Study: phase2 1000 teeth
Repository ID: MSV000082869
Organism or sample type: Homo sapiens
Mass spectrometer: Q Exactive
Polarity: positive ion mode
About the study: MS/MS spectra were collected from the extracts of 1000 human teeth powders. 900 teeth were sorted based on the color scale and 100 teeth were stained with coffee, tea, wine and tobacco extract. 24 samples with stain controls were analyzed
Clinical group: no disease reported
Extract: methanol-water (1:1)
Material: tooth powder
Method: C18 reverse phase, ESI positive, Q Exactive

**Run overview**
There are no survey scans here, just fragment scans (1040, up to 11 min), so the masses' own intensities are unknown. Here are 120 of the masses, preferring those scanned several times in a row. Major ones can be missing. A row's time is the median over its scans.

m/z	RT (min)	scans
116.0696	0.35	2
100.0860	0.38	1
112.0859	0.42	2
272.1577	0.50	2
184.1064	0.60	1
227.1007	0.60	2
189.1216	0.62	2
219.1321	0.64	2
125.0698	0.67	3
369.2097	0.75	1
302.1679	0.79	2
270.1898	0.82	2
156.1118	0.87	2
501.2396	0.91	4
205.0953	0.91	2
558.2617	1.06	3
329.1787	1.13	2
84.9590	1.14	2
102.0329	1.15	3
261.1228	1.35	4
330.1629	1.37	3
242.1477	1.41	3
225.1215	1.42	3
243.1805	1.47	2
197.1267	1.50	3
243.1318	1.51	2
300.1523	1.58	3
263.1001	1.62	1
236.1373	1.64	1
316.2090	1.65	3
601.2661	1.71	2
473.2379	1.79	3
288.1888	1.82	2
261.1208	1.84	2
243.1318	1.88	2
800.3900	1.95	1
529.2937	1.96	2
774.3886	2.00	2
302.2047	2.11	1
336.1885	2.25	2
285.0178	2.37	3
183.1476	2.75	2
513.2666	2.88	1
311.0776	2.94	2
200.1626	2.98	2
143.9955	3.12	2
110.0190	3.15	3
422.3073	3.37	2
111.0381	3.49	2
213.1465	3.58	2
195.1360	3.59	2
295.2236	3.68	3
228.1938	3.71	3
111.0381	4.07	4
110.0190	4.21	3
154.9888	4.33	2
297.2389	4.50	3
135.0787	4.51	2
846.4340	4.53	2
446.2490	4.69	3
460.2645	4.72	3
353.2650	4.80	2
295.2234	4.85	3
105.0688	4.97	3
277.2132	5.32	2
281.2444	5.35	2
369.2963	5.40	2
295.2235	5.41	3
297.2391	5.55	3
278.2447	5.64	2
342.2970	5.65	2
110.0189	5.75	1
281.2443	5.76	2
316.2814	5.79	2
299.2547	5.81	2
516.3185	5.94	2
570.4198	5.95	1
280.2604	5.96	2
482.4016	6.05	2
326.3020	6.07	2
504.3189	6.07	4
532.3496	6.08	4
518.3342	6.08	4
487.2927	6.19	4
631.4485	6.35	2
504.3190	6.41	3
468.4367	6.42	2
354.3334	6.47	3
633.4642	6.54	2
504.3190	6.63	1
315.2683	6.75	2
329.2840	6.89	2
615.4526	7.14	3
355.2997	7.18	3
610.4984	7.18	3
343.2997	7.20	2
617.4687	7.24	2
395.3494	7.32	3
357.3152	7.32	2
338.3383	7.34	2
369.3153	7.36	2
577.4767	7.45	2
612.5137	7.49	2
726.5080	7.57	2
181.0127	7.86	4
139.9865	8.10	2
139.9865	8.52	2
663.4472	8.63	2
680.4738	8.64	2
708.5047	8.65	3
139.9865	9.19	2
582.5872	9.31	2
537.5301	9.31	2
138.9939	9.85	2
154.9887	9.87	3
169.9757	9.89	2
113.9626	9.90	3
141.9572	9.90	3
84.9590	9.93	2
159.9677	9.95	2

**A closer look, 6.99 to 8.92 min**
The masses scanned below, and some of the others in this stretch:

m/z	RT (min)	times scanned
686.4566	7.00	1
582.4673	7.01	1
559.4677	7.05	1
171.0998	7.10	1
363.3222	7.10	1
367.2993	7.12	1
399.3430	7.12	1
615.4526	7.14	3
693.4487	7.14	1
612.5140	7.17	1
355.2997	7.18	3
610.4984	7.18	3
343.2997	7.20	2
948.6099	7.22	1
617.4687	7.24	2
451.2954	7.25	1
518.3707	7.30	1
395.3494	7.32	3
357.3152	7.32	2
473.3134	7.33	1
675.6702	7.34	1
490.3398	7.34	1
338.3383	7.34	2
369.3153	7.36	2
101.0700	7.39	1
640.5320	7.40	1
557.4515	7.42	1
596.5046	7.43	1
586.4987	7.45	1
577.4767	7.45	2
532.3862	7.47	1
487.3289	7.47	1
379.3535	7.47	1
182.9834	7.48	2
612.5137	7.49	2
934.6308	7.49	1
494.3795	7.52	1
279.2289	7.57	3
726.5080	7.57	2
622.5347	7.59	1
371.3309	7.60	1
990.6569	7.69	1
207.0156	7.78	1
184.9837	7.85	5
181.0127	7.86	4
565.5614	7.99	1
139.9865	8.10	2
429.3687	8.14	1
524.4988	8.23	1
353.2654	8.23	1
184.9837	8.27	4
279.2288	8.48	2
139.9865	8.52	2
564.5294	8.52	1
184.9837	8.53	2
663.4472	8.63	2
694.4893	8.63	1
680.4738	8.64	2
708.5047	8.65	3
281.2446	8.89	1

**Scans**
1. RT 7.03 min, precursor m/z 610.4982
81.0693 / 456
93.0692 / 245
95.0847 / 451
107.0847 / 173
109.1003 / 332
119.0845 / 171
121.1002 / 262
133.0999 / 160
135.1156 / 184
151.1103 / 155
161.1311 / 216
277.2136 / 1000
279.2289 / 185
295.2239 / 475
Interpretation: Peaks explained: 295.2239 C18H31O3+, 277.2136 C18H29O2+. C36H68NO6+; most likely C36H64O6 as [M+NH4]+. No structure assigned.

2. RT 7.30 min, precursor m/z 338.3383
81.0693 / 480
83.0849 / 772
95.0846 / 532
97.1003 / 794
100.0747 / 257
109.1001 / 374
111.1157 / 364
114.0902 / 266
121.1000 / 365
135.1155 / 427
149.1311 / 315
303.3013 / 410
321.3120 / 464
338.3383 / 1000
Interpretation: Peaks explained: 321.3120 C22H41O+, 135.1155 C10H15+, 97.1003 C7H13+, 95.0846 C7H11+, 83.0849 C6H11+, 81.0693 C6H9+. The ion is C22H44NO+. May be an in-source fragment.

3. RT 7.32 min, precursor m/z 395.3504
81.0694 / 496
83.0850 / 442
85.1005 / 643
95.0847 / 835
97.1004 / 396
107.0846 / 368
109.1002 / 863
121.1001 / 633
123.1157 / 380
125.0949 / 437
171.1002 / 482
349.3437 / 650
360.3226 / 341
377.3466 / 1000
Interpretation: By mass alone: 121.1001 C9H13+, 109.1002 C8H13+, 95.0847 C7H11+, 85.1005 C6H13+, 81.0694 C6H9+.

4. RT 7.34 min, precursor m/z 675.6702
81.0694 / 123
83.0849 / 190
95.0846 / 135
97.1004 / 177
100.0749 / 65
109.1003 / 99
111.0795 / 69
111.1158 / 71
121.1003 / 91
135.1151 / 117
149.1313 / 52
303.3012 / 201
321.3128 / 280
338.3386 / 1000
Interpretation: Assigned ions: 338.3386 C22H44NO+, 321.3128 C22H41O+, 303.3012 C22H39+, 97.1004 C7H13+, 95.0846 C7H11+, 83.0849 C6H11+. The ion is C44H87N2O2+.

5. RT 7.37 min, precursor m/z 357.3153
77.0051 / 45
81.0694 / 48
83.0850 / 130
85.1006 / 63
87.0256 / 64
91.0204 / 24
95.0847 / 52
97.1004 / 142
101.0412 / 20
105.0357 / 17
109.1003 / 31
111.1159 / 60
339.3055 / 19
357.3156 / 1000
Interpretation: Losses from the precursor: H2O to 339.3055. Assigned product ions: 111.1159 C8H15+, 97.1004 C7H13+, 95.0847 C7H11+, 87.0256 C4H7S+, 85.1006 C6H13+, 83.0850 C6H11+. Tentative composition C22H45OS+.

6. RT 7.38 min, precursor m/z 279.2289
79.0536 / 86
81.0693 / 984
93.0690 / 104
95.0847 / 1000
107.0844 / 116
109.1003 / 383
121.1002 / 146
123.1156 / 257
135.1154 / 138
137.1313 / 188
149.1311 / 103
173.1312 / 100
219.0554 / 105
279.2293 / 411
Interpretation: Fragments: 123.1156 C9H15+, 109.1003 C8H13+, 95.0847 C7H11+, 81.0693 C6H9+. Probably FA 18:3, C18H30O2, as [M+H]+.

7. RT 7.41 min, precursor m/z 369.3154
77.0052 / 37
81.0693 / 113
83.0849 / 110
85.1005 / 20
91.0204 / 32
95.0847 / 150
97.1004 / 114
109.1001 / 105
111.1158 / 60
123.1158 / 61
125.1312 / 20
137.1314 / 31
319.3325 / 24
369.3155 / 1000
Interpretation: Candidate ion formulas, none certain: C23H45OS+, score 0.57. Under C23H45OS+: fragments: 97.1004 C7H13+, 95.0847 C7H11+, 83.0849 C6H11+, 81.0693 C6H9+.

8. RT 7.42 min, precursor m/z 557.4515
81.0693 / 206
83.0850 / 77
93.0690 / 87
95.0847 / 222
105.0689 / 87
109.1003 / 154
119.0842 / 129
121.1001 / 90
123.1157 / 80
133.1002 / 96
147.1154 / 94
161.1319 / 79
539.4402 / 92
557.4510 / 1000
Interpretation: Fragment formulas: 95.0847 C7H11+, 81.0693 C6H9+. Tentative composition C36H61O4+.

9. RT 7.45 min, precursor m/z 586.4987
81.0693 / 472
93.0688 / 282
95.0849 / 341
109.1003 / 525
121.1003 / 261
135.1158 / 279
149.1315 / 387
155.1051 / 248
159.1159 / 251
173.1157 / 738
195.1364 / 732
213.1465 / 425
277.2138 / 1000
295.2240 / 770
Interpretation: C34H68NO6+; most likely C34H64O6 as [M+NH4]+. No structure assigned.

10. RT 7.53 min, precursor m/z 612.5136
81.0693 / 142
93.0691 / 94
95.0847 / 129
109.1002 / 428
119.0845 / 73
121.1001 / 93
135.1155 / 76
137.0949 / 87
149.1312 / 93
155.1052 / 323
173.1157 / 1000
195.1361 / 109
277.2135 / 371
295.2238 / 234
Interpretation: C36H70NO6+; most likely C36H66O6 as [M+NH4]+. No structure assigned. A better scan would help confirm this.

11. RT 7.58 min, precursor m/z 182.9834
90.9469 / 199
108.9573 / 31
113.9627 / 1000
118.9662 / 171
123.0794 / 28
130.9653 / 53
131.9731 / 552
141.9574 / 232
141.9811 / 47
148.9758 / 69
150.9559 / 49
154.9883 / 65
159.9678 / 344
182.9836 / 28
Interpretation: Reads as inorganic or metal-containing ion.

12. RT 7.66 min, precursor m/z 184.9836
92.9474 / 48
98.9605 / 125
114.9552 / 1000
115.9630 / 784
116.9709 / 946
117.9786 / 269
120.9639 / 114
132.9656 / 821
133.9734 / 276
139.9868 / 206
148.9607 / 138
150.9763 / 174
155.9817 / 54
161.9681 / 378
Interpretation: Reads as inorganic or metal-containing ion.

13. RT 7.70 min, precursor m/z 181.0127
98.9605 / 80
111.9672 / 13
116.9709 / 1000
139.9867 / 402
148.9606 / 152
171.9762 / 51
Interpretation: Reads as inorganic or metal-containing ion.

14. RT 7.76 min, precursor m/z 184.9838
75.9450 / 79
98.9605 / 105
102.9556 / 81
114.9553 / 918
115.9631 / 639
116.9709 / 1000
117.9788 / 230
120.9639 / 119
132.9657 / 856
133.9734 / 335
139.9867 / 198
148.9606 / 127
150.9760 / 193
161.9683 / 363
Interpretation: Reads as inorganic or metal-containing ion.

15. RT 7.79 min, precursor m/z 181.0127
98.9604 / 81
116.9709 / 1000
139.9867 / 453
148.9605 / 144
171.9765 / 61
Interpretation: Reads as inorganic or metal-containing ion.

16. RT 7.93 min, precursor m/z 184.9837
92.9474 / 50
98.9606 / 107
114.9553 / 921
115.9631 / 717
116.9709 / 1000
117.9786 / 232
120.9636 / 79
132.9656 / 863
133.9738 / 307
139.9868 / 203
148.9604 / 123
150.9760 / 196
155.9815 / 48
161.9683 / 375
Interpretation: Reads as inorganic or metal-containing ion.

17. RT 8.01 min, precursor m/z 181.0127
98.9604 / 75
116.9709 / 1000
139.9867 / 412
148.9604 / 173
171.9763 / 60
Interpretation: Reads as inorganic or metal-containing ion.

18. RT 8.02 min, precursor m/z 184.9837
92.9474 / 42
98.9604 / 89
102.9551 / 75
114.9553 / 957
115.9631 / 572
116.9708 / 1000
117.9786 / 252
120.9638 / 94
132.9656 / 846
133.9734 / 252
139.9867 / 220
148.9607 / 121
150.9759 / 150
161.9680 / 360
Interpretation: Reads as inorganic or metal-containing ion.

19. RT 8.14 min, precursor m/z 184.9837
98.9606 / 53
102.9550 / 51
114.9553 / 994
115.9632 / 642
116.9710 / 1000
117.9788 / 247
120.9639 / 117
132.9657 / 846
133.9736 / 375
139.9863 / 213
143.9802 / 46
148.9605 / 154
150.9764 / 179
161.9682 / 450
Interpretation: Reads as inorganic or metal-containing ion.

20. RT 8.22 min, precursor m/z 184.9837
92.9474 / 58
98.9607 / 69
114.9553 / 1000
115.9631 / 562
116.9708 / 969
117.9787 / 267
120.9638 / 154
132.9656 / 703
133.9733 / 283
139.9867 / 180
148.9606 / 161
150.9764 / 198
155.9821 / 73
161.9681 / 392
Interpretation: Reads as inorganic or metal-containing ion.

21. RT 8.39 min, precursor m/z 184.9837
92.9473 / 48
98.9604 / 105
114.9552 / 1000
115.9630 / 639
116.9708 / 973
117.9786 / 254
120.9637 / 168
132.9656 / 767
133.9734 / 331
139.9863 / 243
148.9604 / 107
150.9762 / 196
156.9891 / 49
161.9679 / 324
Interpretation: Reads as inorganic or metal-containing ion.

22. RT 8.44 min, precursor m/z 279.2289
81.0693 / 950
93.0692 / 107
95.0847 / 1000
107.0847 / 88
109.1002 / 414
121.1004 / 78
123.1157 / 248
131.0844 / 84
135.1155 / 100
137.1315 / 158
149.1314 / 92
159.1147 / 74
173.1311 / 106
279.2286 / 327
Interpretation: Fragment formulas: 109.1002 C8H13+, 95.0847 C7H11+, 81.0693 C6H9+. Probably FA 18:3, C18H30O2, as [M+H]+.

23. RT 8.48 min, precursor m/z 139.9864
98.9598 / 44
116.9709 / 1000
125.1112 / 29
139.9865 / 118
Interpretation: Reads as inorganic or metal-containing ion. A better scan would help confirm this.

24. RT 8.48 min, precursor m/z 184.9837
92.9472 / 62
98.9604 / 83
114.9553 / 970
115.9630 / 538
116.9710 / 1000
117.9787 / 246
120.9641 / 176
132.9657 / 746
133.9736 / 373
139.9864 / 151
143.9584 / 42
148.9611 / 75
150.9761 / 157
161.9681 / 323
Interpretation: Reads as inorganic or metal-containing ion.

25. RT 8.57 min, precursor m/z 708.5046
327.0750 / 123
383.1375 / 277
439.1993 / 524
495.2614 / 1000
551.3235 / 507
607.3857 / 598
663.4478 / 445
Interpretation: Losses from the precursor: C2H7N to 663.4478. Tentative composition C45H71ClNO3+. A better scan would help confirm this.

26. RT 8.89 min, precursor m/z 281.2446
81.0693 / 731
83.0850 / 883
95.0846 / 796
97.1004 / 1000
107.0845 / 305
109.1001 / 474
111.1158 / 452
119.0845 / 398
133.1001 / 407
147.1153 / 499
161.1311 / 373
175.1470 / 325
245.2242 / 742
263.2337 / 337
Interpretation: Assigned product ions: 245.2242 C18H29+, 97.1004 C7H13+, 95.0846 C7H11+, 83.0850 C6H11+. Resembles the [M+H-H2O]+ spectrum of 16-hydroxypalmitic acid (O=C(O)CCCCCCCCCCCCCCCO, m/z 255.2319); the precursor differs by +C2H2. That gives C18H33O2+. Most simply C2H2 more (two carbons and a double bond), position undetermined.

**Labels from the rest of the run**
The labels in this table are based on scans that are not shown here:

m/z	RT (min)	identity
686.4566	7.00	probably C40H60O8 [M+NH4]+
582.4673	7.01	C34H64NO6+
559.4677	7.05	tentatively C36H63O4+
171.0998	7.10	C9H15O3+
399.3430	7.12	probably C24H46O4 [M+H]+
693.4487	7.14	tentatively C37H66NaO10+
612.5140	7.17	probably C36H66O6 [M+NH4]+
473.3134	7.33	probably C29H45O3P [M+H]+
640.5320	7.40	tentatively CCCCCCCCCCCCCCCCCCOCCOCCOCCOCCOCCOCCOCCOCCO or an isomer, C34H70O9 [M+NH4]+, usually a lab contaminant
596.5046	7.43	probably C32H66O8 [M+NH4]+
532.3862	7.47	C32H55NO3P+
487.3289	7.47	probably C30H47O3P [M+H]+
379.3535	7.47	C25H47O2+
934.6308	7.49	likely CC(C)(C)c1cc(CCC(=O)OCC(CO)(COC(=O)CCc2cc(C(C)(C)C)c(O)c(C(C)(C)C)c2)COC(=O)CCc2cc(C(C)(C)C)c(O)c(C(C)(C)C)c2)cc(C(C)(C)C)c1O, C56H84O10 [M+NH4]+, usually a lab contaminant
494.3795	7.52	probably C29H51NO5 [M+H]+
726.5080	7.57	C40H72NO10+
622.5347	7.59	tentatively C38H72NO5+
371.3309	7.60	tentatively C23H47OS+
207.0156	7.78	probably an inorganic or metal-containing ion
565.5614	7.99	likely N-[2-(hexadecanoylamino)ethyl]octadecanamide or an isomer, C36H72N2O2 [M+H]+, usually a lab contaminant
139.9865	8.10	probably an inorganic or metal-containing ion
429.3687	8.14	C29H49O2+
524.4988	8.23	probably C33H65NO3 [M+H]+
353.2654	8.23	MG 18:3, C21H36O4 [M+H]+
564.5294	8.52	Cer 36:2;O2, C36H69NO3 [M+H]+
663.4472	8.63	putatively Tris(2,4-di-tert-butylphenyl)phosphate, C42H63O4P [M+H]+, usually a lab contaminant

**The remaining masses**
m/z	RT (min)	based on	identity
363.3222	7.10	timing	probably [M+H-2H2O]+ of the molecule that gives 399.3430 (C24H46O4)
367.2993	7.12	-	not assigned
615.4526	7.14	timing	probably [M+Na]+ of the molecule that gives 610.4984 (C36H64O6)
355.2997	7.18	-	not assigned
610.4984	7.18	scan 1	probably C36H64O6 [M+NH4]+
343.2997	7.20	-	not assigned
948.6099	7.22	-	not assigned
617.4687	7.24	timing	probably [M+Na]+ of the molecule that gives 612.5140 (C36H66O6)
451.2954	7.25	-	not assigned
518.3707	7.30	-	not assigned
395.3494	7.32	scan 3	not assigned
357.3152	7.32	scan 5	tentatively C22H45OS+
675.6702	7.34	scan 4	C44H87N2O2+
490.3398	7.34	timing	probably [M+NH4]+ of the molecule that gives 473.3134 (C29H45O3P)
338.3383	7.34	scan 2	C22H44NO+
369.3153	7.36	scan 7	not assigned
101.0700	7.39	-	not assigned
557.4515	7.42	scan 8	tentatively C36H61O4+
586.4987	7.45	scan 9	probably C34H64O6 [M+NH4]+
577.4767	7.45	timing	probably [M+H-H2O]+ of the molecule that gives 612.5137 (C36H66O6)
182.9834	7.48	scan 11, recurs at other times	probably an inorganic or metal-containing ion (perhaps background, or a peak's tail)
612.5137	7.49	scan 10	probably C36H66O6 [M+NH4]+
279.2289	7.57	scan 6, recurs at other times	likely FA 18:3, C18H30O2 [M+H]+ (perhaps background, or a peak's tail)
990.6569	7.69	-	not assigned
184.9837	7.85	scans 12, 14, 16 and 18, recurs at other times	probably an inorganic or metal-containing ion (perhaps background, or a peak's tail)
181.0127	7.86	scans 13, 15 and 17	probably an inorganic or metal-containing ion
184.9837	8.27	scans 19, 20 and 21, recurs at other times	probably an inorganic or metal-containing ion (perhaps background, or a peak's tail)
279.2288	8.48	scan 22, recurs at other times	likely FA 18:3, C18H30O2 [M+H]+ (perhaps background, or a peak's tail)
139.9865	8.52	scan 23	probably an inorganic or metal-containing ion
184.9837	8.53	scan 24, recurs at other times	probably an inorganic or metal-containing ion (perhaps background, or a peak's tail)
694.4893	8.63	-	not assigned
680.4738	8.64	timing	probably [M+NH4]+ of the molecule that gives 663.4472 (putatively Tris(2,4-di-tert-butylphenyl)phosphate), usually a lab contaminant
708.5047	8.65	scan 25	tentatively C45H71ClNO3+
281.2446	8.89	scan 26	C18H33O2+

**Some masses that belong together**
- At 7.12 min, 2 masses probably come from one molecule, C24H46O4: 399.3430 [M+H]+ and 363.3222 [M+H-2H2O]+.
- At 7.17 min, 2 masses probably come from one molecule, C36H66O6: 612.5140 [M+NH4]+ and 617.4687 [M+Na]+.
- At 7.18 min, 2 masses probably come from one molecule, C36H64O6: 610.4984 [M+NH4]+ and 615.4526 [M+Na]+.
- At 7.33 min, 2 masses probably come from one molecule, C29H45O3P: 473.3134 [M+H]+ and 490.3398 [M+NH4]+.
- At 7.49 min, 2 masses probably come from one molecule, C36H66O6: 612.5137 [M+NH4]+ and 577.4767 [M+H-H2O]+.
- At 8.63 min, 2 masses probably come from one molecule, putatively Tris(2,4-di-tert-butylphenyl)phosphate (C42H63O4P), usually a lab contaminant: 663.4472 [M+H]+ and 680.4738 [M+NH4]+.